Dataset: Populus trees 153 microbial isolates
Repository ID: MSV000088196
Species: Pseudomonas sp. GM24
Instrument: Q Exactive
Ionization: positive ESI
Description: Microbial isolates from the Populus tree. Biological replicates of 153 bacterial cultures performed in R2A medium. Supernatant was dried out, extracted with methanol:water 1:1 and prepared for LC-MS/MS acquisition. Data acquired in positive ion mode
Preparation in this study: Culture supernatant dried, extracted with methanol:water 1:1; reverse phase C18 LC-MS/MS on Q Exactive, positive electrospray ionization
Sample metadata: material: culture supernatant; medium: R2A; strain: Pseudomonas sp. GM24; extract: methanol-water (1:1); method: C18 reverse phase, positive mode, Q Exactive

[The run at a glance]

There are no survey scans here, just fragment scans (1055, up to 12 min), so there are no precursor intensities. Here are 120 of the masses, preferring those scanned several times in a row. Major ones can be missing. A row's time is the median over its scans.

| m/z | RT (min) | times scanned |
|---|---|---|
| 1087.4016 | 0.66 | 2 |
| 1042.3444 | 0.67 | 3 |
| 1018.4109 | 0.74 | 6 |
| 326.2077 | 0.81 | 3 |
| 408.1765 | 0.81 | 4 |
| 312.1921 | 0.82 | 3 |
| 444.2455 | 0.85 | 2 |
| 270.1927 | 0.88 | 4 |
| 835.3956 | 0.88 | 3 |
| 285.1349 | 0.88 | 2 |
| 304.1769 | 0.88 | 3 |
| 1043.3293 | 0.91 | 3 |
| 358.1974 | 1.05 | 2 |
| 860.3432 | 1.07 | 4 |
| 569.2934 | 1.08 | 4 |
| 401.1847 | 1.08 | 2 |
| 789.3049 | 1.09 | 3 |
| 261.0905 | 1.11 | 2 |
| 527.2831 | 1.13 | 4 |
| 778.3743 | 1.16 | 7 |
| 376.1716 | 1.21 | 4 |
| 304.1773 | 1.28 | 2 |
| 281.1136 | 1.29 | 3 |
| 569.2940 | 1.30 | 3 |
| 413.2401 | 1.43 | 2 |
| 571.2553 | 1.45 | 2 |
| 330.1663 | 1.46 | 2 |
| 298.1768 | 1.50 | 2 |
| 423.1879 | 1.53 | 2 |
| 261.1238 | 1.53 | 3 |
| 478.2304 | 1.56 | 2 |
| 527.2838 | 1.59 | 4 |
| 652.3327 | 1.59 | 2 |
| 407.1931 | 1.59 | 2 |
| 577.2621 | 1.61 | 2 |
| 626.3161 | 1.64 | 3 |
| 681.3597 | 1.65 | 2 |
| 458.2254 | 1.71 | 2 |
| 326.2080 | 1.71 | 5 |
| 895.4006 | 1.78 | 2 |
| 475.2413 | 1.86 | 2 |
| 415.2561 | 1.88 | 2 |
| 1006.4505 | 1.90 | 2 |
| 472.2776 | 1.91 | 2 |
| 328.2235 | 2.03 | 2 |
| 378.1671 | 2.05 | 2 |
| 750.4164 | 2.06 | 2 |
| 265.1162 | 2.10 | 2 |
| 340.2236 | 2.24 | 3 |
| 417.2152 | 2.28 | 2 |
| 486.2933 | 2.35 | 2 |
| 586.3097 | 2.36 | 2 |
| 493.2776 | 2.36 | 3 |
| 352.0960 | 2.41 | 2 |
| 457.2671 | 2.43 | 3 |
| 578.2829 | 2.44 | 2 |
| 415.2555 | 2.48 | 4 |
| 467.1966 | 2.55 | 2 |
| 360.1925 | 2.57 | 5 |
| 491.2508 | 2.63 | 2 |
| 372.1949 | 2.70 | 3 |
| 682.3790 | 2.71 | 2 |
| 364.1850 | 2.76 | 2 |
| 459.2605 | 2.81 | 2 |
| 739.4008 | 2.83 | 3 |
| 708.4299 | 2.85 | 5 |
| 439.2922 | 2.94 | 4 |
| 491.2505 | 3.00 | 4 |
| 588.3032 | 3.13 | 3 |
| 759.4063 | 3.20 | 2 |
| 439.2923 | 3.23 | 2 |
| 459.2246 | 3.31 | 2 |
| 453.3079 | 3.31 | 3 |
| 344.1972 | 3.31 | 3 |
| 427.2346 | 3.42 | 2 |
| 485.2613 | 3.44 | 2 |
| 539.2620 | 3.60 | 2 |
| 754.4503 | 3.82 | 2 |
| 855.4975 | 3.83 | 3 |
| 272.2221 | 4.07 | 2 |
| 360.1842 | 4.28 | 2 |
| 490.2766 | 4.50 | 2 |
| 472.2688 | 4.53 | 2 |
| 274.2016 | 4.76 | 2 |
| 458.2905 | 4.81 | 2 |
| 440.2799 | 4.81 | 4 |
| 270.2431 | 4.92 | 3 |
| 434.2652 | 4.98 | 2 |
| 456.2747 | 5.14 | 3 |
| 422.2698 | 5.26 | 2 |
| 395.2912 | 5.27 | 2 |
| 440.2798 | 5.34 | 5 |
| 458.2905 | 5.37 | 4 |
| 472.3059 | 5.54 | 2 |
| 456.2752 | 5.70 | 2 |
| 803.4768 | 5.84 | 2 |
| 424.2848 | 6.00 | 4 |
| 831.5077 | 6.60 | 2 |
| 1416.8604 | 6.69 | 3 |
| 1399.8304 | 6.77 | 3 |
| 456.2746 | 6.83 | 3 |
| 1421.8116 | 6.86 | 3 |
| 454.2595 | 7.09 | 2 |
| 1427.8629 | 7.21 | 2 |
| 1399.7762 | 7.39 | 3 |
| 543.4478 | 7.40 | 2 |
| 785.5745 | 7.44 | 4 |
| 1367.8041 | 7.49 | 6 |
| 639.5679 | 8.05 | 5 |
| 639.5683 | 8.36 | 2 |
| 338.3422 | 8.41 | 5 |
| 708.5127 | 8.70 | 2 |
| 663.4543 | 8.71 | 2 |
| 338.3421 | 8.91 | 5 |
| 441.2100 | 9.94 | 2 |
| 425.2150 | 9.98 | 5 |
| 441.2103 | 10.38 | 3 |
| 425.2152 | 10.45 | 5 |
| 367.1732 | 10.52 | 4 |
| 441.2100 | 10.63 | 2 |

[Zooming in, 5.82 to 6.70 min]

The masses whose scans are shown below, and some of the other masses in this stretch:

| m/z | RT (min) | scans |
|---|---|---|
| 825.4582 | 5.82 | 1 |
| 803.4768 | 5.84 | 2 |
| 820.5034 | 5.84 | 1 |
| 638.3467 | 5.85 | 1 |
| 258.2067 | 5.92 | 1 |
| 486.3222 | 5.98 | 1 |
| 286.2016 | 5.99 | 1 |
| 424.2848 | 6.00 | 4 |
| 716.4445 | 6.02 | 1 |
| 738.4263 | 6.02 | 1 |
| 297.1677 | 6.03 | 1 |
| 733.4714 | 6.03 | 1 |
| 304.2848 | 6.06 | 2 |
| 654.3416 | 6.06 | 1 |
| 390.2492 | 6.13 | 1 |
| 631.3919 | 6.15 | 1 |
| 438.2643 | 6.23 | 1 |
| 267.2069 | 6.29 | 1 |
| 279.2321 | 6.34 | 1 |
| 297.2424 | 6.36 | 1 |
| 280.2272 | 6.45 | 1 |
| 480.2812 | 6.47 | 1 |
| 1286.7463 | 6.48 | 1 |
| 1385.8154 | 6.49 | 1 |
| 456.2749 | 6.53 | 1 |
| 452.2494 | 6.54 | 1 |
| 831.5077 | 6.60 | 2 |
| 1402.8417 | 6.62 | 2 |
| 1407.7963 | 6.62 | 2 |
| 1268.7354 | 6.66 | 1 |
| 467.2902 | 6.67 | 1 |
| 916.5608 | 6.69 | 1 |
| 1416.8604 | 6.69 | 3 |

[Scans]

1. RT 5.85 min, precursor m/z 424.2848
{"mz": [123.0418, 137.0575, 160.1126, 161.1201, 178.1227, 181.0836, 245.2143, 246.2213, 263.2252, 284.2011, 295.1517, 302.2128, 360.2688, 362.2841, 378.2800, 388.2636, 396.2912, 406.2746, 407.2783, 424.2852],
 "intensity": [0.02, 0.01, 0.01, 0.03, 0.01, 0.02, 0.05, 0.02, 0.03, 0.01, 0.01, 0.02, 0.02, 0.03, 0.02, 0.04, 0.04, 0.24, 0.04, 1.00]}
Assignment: Tentative composition C27H38NO3+. Estimated probability 0.76.
Peaks:
160.1126 C11H14N+
161.1201 C11H15N+•
178.1227 C11H16NO+
245.2143 C17H27N+•
246.2213 C17H28N+
263.2252 C17H29NO+•
284.2011 C19H26NO+
302.2128 C19H28NO2+
360.2688 C26H34N+
362.2841 C26H36N+
378.2800 C26H36NO+
388.2636 C27H34NO+
396.2912 C26H38NO2+
406.2746 C27H36NO2+
424.2852 C27H38NO3+ (precursor)

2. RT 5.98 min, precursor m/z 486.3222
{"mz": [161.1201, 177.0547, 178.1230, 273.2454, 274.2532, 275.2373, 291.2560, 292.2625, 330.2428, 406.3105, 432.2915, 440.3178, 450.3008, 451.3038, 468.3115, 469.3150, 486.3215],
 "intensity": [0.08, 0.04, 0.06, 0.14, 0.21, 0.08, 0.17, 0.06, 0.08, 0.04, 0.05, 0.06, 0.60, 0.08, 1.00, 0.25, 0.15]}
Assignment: Ion formula C29H44NO5+; adduct and structure open. Estimated probability 0.97.
Peaks:
177.0547 C10H9O3+
178.1230 C11H16NO+
273.2454 C19H31N+•
274.2532 C19H32N+
275.2373 C19H31O+
291.2560 C19H33NO+•
330.2428 C21H32NO2+
406.3105 C28H40NO+
432.2915 C29H38NO2+
440.3178 C28H42NO3+
450.3008 C29H40NO3+
468.3115 C29H42NO4+
486.3215 C29H44NO5+ (precursor)

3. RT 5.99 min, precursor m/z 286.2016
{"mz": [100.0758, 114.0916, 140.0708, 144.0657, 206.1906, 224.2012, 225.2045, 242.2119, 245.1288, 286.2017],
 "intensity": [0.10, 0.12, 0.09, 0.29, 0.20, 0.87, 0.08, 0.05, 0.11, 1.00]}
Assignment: Ion formula C15H28NO4+; adduct and structure open. Estimated probability 1.00.
Peaks:
100.0758 C5H10NO+
114.0916 C6H12NO+
140.0708 C7H10NO2+
144.0657 C6H10NO3+
206.1906 C14H24N+
224.2012 C14H26NO+
242.2119 C14H28NO2+
286.2017 C15H28NO4+ (precursor)

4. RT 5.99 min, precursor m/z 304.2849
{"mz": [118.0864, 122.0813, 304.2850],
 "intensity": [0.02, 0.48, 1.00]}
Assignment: Ion formula C17H38NO3+; adduct and structure open. Estimated probability 0.91. Likely class: Organonitrogen compounds.
Peaks:
118.0864 C5H12NO2+
122.0813 C4H12NO3+
304.2850 C17H38NO3+ (precursor)

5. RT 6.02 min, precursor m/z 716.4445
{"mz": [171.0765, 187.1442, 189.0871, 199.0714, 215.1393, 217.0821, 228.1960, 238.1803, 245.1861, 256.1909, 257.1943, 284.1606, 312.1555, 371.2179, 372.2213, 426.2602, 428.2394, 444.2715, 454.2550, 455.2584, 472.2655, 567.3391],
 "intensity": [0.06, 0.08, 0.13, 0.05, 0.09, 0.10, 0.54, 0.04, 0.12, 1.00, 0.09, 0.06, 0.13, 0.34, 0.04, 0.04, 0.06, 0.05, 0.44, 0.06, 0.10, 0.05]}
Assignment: C34H62N5O11+; most likely C34H61N5O11 as [M+H]+. No structure assigned. Estimated probability 0.90.
Peaks:
171.0765 C7H11N2O3+
187.1442 C9H19N2O2+
189.0871 C7H13N2O4+
199.0714 C8H11N2O4+
215.1393 C10H19N2O3+
217.0821 C8H13N2O5+
228.1960 C13H26NO2+
238.1803 C14H24NO2+
245.1861 C12H25N2O3+
256.1909 C14H26NO3+
284.1606 C13H22N3O4+
312.1555 C14H22N3O5+
371.2179 C18H31N2O6+
426.2602 C21H36N3O6+
428.2394 C20H34N3O7+
444.2715 C21H38N3O7+
454.2550 C22H36N3O7+
472.2655 C22H38N3O8+
567.3391 C28H47N4O8+

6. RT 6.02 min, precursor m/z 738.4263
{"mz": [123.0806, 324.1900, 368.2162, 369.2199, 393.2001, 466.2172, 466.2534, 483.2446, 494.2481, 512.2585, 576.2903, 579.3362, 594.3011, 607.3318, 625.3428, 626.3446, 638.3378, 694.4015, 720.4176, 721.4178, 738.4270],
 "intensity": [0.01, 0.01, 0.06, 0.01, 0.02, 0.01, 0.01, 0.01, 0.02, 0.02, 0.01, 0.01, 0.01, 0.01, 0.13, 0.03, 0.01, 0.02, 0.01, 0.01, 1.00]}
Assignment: Comes out with scan 5, and the two masses fit one molecule, C34H61N5O11, as [M+H]+ there and [M+Na]+ here. That would make the ion C34H61N5NaO11+.
Peaks:
123.0806 C8H11O+
324.1900 C14H27N3NaO4+
368.2162 C16H31N3NaO5+
393.2001 C18H30N2NaO6+
466.2172 C20H33N3NaO8+
466.2534 C21H37N3NaO7+
579.3362 C27H48N4NaO8+
594.3011 C27H45N3NaO10+
607.3318 C28H48N4NaO9+
625.3428 C28H50N4NaO10+
638.3378 C28H49N5NaO10+
720.4176 C34H59N5NaO10+
738.4270 C34H61N5NaO11+ (precursor)

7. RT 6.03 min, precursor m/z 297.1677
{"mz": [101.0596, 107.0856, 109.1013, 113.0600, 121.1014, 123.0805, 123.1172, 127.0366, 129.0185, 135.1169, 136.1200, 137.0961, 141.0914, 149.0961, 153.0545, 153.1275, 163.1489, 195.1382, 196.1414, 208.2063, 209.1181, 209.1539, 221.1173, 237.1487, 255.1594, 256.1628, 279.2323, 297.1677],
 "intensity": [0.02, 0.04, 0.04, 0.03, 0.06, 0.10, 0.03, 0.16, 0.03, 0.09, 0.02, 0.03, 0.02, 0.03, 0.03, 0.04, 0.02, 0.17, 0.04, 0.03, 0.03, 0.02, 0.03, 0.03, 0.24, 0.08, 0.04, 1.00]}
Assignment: By mass alone: 153.1275 C10H17O+, 153.0545 C8H9O3+, 149.0961 C10H13O+, 141.0914 C8H13O2+, 137.0961 C9H13O+, 135.1169 C10H15+, 123.1172 C9H15+, 123.0805 C8H11O+, 121.1014 C9H13+, 113.0600 C6H9O2+, 109.1013 C8H13+, 107.0856 C8H11+, 101.0596 C5H9O2+. Candidate ion formulas, none certain: C14H26NaO5+, score 0.09.

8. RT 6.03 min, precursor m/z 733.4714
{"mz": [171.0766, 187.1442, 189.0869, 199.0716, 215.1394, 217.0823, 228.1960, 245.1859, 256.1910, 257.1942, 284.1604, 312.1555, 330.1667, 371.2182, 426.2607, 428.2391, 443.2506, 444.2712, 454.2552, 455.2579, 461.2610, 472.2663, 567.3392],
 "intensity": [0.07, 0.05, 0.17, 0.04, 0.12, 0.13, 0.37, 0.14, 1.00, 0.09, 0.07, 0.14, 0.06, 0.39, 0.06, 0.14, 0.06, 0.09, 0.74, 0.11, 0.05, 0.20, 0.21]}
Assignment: Elutes with scan 5, and together they fit one molecule, C34H61N5O11, as [M+H]+ there and [M+NH4]+ here. The ion is then C34H65N6O11+.
Peaks:
171.0766 C7H11N2O3+
187.1442 C9H19N2O2+
189.0869 C7H13N2O4+
199.0716 C8H11N2O4+
215.1394 C10H19N2O3+
217.0823 C8H13N2O5+
228.1960 C13H26NO2+
245.1859 C12H25N2O3+
256.1910 C14H26NO3+
284.1604 C13H22N3O4+
312.1555 C14H22N3O5+
330.1667 C14H24N3O6+
426.2607 C21H36N3O6+
428.2391 C20H34N3O7+
444.2712 C21H38N3O7+
454.2552 C22H36N3O7+
461.2610 C20H37N4O8+
472.2663 C22H38N3O8+
567.3392 C30H49NO9+•

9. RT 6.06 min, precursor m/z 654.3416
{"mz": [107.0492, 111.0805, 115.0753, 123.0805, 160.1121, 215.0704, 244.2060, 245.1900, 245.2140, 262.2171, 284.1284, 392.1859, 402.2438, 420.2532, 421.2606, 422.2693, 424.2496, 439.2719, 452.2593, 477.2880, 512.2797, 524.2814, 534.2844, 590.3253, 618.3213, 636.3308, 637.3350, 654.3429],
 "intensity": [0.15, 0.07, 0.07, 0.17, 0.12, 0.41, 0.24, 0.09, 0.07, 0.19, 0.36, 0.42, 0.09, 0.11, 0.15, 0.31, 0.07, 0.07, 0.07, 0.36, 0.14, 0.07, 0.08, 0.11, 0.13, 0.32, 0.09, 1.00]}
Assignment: Neutral losses: H2O to 636.3308, 2 H2O to 618.3213, CH2O2 + H2O to 590.3253. Candidate ion formulas, none certain: C38H47F3NO5+, score 0.70; C40H48NO7+, score 0.27. If C38H47F3NO5+: fragment formulas: 636.3308 C38H45F3NO4+, 618.3213 C38H43F3NO3+, 590.3253 C37H43F3NO2+, 534.2844 C30H39F3NO4+, 524.2814 C31H39FNO5+, 420.2532 C27H34NO3+, 284.1284 C17H18NO3+, 245.1900 C17H25O+, 244.2060 C17H26N+, 215.0704 C13H11O3+, 160.1121 C11H14N+, 123.0805 C8H11O+, 115.0753 C6H11O2+, 111.0805 C7H11O+, 107.0492 C7H7O+.

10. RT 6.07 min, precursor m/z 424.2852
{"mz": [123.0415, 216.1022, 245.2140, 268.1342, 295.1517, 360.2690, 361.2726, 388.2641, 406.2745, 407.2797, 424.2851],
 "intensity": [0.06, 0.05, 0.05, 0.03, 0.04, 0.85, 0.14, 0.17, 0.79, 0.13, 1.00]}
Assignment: Tentative composition C27H38NO3+. Estimated probability 0.85.
Peaks:
216.1022 C13H14NO2+
268.1342 C17H18NO2+
360.2690 C26H34N+
388.2641 C27H34NO+
406.2745 C27H36NO2+
424.2851 C27H38NO3+ (precursor)

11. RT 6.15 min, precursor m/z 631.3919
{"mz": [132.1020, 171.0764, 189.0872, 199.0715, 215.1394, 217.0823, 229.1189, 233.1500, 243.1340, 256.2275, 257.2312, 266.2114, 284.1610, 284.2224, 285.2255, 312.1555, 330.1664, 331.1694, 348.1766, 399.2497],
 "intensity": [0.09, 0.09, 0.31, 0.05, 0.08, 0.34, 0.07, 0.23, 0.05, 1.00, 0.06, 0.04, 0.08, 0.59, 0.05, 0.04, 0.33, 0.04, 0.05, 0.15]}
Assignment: C30H55N4O10+; most likely C30H54N4O10 as [M+H]+. No structure assigned. Estimated probability 0.99.
Peaks:
132.1020 C6H14NO2+
171.0764 C7H11N2O3+
189.0872 C7H13N2O4+
199.0715 C8H11N2O4+
215.1394 C10H19N2O3+
217.0823 C8H13N2O5+
229.1189 C10H17N2O4+
233.1500 C10H21N2O4+
243.1340 C11H19N2O4+
256.2275 C15H30NO2+
266.2114 C16H28NO2+
284.1610 C13H22N3O4+
284.2224 C16H30NO3+
312.1555 C14H22N3O5+
330.1664 C14H24N3O6+
348.1766 C14H26N3O7+
399.2497 C20H35N2O6+

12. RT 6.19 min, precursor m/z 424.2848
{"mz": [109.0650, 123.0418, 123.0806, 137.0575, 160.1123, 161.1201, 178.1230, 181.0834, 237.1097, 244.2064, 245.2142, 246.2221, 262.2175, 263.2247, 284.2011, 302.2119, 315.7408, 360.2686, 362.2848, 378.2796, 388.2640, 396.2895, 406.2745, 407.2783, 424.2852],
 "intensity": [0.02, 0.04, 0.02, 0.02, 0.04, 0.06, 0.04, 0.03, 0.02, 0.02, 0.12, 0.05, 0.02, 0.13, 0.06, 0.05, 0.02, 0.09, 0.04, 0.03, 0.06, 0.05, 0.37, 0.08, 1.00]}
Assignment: Tentative composition C27H38NO3+. Estimated probability 0.76.
Peaks:
109.0650 C7H9O+
123.0806 C8H11O+
160.1123 C11H14N+
161.1201 C11H15N+•
178.1230 C11H16NO+
244.2064 C17H26N+
245.2142 C17H27N+•
246.2221 C17H28N+
262.2175 C17H28NO+
263.2247 C17H29NO+•
284.2011 C19H26NO+
302.2119 C19H28NO2+
360.2686 C26H34N+
362.2848 C26H36N+
378.2796 C26H36NO+
388.2640 C27H34NO+
396.2895 C26H38NO2+
406.2745 C27H36NO2+
424.2852 C27H38NO3+ (precursor)

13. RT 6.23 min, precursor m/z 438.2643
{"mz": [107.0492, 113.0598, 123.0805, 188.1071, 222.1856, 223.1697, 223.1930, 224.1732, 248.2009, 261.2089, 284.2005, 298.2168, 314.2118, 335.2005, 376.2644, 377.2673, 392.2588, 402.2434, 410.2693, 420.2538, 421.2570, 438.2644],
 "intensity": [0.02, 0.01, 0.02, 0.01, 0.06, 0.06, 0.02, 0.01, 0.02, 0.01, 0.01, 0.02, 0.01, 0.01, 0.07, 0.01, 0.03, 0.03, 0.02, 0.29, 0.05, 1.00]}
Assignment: Ion formula C27H36NO4+; adduct and structure open. Estimated probability 1.00.
Peaks:
107.0492 C7H7O+
113.0598 C6H9O2+
123.0805 C8H11O+
188.1071 C12H14NO+
222.1856 C14H24NO+
223.1697 C14H23O2+
248.2009 C16H26NO+
284.2005 C19H26NO+
298.2168 C20H28NO+
314.2118 C20H28NO2+
335.2005 C23H27O2+
376.2644 C26H34NO+
392.2588 C26H34NO2+
402.2434 C27H32NO2+
410.2693 C26H36NO3+
420.2538 C27H34NO3+
438.2644 C27H36NO4+ (precursor)

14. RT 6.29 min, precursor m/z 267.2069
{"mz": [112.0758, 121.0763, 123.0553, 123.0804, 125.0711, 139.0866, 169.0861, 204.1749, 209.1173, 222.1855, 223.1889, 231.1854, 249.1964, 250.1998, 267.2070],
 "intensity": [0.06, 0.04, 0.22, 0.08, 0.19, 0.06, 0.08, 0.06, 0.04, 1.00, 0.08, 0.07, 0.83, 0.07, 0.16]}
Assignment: C15H27N2O2+; most likely C15H26N2O2 as [M+H]+. No structure assigned. Estimated probability 0.82.
Peaks:
112.0758 C6H10NO+
121.0763 C7H9N2+
123.0553 C6H7N2O+
123.0804 C8H11O+
125.0711 C6H9N2O+
139.0866 C7H11N2O+
204.1749 C14H22N+
222.1855 C14H24NO+
231.1854 C15H23N2+
249.1964 C15H25N2O+
267.2070 C15H27N2O2+ (precursor)

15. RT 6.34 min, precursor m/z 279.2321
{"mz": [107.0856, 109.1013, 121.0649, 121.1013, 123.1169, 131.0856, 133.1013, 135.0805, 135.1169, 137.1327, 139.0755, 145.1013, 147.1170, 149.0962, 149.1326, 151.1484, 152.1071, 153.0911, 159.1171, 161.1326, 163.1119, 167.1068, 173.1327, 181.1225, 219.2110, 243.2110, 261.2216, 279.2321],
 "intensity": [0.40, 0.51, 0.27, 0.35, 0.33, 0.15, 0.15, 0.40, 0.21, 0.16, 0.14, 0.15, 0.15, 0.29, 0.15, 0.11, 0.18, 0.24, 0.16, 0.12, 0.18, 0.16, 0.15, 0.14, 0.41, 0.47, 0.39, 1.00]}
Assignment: Ion formula C18H31O2+; adduct and structure open. Estimated probability 1.00.
Peaks:
107.0856 C8H11+
109.1013 C8H13+
121.0649 C8H9O+
121.1013 C9H13+
123.1169 C9H15+
131.0856 C10H11+
133.1013 C10H13+
135.0805 C9H11O+
135.1169 C10H15+
137.1327 C10H17+
139.0755 C8H11O2+
145.1013 C11H13+
147.1170 C11H15+
149.0962 C10H13O+
149.1326 C11H17+
151.1484 C11H19+
153.0911 C9H13O2+
161.1326 C12H17+
163.1119 C11H15O+
167.1068 C10H15O2+
181.1225 C11H17O2+
219.2110 C16H27+
243.2110 C18H27+
261.2216 C18H29O+
279.2321 C18H31O2+ (precursor)

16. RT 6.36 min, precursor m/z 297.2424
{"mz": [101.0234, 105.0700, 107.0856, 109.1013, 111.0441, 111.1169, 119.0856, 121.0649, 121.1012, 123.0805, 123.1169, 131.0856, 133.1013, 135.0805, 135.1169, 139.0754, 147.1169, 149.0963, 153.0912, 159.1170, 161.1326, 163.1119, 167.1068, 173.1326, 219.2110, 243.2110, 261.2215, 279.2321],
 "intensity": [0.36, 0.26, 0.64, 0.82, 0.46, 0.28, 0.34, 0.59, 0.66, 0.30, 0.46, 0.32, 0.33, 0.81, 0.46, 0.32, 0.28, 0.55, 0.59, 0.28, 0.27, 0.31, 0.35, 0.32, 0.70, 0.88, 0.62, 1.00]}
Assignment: Ion formula C18H33O3+; adduct and structure open. Estimated probability 1.00.
Peaks:
101.0234 C4H5O3+
105.0700 C8H9+
107.0856 C8H11+
109.1013 C8H13+
111.0441 C6H7O2+
111.1169 C8H15+
119.0856 C9H11+
121.0649 C8H9O+
121.1012 C9H13+
123.0805 C8H11O+
123.1169 C9H15+
131.0856 C10H11+
133.1013 C10H13+
135.0805 C9H11O+
135.1169 C10H15+
139.0754 C8H11O2+
147.1169 C11H15+
149.0963 C10H13O+
153.0912 C9H13O2+
159.1170 C12H15+
161.1326 C12H17+
163.1119 C11H15O+
167.1068 C10H15O2+
219.2110 C16H27+
243.2110 C18H27+
261.2215 C18H29O+
279.2321 C18H31O2+

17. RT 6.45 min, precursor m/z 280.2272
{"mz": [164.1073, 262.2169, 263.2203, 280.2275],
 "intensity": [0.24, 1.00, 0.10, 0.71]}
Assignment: C17H30NO2+; most likely C17H29NO2 as [M+H]+. No structure assigned. Estimated probability 0.78.
Peaks:
164.1073 C10H14NO+
262.2169 C17H28NO+
280.2275 C17H30NO2+ (precursor)

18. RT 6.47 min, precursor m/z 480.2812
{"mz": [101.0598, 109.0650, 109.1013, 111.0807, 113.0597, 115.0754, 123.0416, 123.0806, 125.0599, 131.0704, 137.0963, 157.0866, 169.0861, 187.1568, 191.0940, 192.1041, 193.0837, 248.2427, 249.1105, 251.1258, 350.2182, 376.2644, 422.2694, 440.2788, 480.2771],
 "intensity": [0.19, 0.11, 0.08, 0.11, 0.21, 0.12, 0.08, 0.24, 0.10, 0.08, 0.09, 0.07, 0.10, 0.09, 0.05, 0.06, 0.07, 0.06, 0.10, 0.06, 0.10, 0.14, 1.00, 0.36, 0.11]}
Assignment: By mass alone: 157.0866 C8H13O3+, 137.0963 C9H13O+, 131.0704 C6H11O3+, 125.0599 C7H9O2+, 123.0806 C8H11O+, 115.0754 C6H11O2+, 113.0597 C6H9O2+, 111.0807 C7H11O+, 109.1013 C8H13+, 109.0650 C7H9O+, 101.0598 C5H9O2+.

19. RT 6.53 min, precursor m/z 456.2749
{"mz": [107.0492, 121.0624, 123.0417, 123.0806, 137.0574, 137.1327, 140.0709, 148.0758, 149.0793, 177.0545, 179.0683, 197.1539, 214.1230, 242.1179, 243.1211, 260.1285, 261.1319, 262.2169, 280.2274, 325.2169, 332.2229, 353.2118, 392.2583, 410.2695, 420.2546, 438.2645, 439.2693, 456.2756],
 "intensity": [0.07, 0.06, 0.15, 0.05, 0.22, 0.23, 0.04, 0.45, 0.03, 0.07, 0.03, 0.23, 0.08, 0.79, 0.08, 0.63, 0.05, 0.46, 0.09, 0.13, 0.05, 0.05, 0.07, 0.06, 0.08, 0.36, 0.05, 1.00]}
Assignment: Ion formula C27H38NO5+; adduct and structure open. Estimated probability 0.99.
Peaks:
107.0492 C7H7O+
123.0806 C8H11O+
137.1327 C10H17+
140.0709 C7H10NO2+
148.0758 C9H10NO+
177.0545 C10H9O3+
197.1539 C12H21O2+
214.1230 C14H16NO+
242.1179 C15H16NO2+
260.1285 C15H18NO3+
262.2169 C17H28NO+
280.2274 C17H30NO2+
325.2169 C22H29O2+
332.2229 C20H30NO3+
353.2118 C23H29O3+
392.2583 C26H34NO2+
410.2695 C26H36NO3+
420.2546 C27H34NO3+
438.2645 C27H36NO4+
456.2756 C27H38NO5+ (precursor)

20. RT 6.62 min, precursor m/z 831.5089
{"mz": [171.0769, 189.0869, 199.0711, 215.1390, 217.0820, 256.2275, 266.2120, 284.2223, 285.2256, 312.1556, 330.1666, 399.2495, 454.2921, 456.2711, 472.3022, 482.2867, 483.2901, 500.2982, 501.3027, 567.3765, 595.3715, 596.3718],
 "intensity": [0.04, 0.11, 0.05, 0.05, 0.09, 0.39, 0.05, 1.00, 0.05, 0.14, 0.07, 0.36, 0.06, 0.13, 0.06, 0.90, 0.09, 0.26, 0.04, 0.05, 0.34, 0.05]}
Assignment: Tentative composition C39H71N6O13+. Estimated probability 0.67.
Peaks:
171.0769 C7H11N2O3+
189.0869 C7H13N2O4+
199.0711 C8H11N2O4+
215.1390 C10H19N2O3+
217.0820 C8H13N2O5+
256.2275 C15H30NO2+
266.2120 C16H28NO2+
284.2223 C16H30NO3+
312.1556 C14H22N3O5+
330.1666 C14H24N3O6+
454.2921 C23H40N3O6+
456.2711 C22H38N3O7+
472.3022 C23H42N3O7+
482.2867 C24H40N3O7+
500.2982 C24H42N3O8+

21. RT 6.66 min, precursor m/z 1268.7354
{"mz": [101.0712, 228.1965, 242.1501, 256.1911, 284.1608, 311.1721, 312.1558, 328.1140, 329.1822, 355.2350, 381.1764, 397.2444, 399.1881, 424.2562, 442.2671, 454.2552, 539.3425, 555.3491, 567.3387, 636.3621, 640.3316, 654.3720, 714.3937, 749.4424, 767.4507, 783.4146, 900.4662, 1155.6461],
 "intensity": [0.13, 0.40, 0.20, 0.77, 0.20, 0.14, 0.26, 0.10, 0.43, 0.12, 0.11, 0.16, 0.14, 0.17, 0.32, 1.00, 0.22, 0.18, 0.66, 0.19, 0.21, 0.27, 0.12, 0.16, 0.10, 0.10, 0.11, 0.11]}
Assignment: By mass alone: 101.0712 C4H9N2O+.

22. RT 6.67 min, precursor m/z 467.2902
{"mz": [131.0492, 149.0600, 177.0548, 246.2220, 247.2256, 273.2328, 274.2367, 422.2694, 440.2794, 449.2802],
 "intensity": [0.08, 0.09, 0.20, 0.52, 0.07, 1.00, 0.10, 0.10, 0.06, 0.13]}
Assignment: Tentative composition C28H39N2O4+. Estimated probability 0.56.
Peaks:
131.0492 C9H7O+
149.0600 C9H9O2+
177.0548 C10H9O3+
246.2220 C17H28N+
273.2328 C18H29N2+
422.2694 C27H36NO3+
440.2794 C27H38NO4+
449.2802 C28H37N2O3+

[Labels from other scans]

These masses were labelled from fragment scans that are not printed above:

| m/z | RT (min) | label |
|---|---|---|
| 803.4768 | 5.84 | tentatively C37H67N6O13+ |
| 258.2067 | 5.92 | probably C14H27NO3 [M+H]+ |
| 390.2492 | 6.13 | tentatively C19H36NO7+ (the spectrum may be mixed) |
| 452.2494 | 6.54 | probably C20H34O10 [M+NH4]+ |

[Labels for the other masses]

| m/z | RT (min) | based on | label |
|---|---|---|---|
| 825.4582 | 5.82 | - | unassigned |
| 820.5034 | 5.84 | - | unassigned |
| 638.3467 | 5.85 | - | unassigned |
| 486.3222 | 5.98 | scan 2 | C29H44NO5+ |
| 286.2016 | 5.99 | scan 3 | C15H28NO4+ |
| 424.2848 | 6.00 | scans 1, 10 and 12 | tentatively C27H38NO3+ |
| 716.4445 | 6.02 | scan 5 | probably C34H61N5O11 [M+H]+ |
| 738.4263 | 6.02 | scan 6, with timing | probably [M+Na]+ of the molecule that gives 716.4445 (C34H61N5O11) |
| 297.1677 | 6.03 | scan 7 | unassigned |
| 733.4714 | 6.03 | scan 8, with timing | probably [M+NH4]+ of the molecule that gives 716.4445 (C34H61N5O11) |
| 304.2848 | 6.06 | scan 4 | C17H38NO3+ |
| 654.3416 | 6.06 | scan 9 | unassigned |
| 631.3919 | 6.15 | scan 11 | probably C30H54N4O10 [M+H]+ |
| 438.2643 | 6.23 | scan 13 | C27H36NO4+ |
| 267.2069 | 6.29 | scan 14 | probably C15H26N2O2 [M+H]+ |
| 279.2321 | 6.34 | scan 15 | C18H31O2+ |
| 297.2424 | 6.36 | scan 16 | C18H33O3+ |
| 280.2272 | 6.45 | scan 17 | probably C17H29NO2 [M+H]+ |
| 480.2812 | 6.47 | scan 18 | unassigned |
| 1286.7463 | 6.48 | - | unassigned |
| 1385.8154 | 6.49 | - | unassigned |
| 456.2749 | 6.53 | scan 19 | C27H38NO5+ |
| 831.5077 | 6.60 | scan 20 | tentatively C39H71N6O13+ |
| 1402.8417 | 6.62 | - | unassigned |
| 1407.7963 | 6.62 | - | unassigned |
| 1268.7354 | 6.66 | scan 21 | unassigned |
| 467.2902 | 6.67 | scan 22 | tentatively C28H39N2O4+ |
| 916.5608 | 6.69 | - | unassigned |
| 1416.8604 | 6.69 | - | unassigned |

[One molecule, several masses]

- At 6.02 min, 3 masses probably come from one molecule, C34H61N5O11: 716.4445 [M+H]+, 738.4263 [M+Na]+ and 733.4714 [M+NH4]+.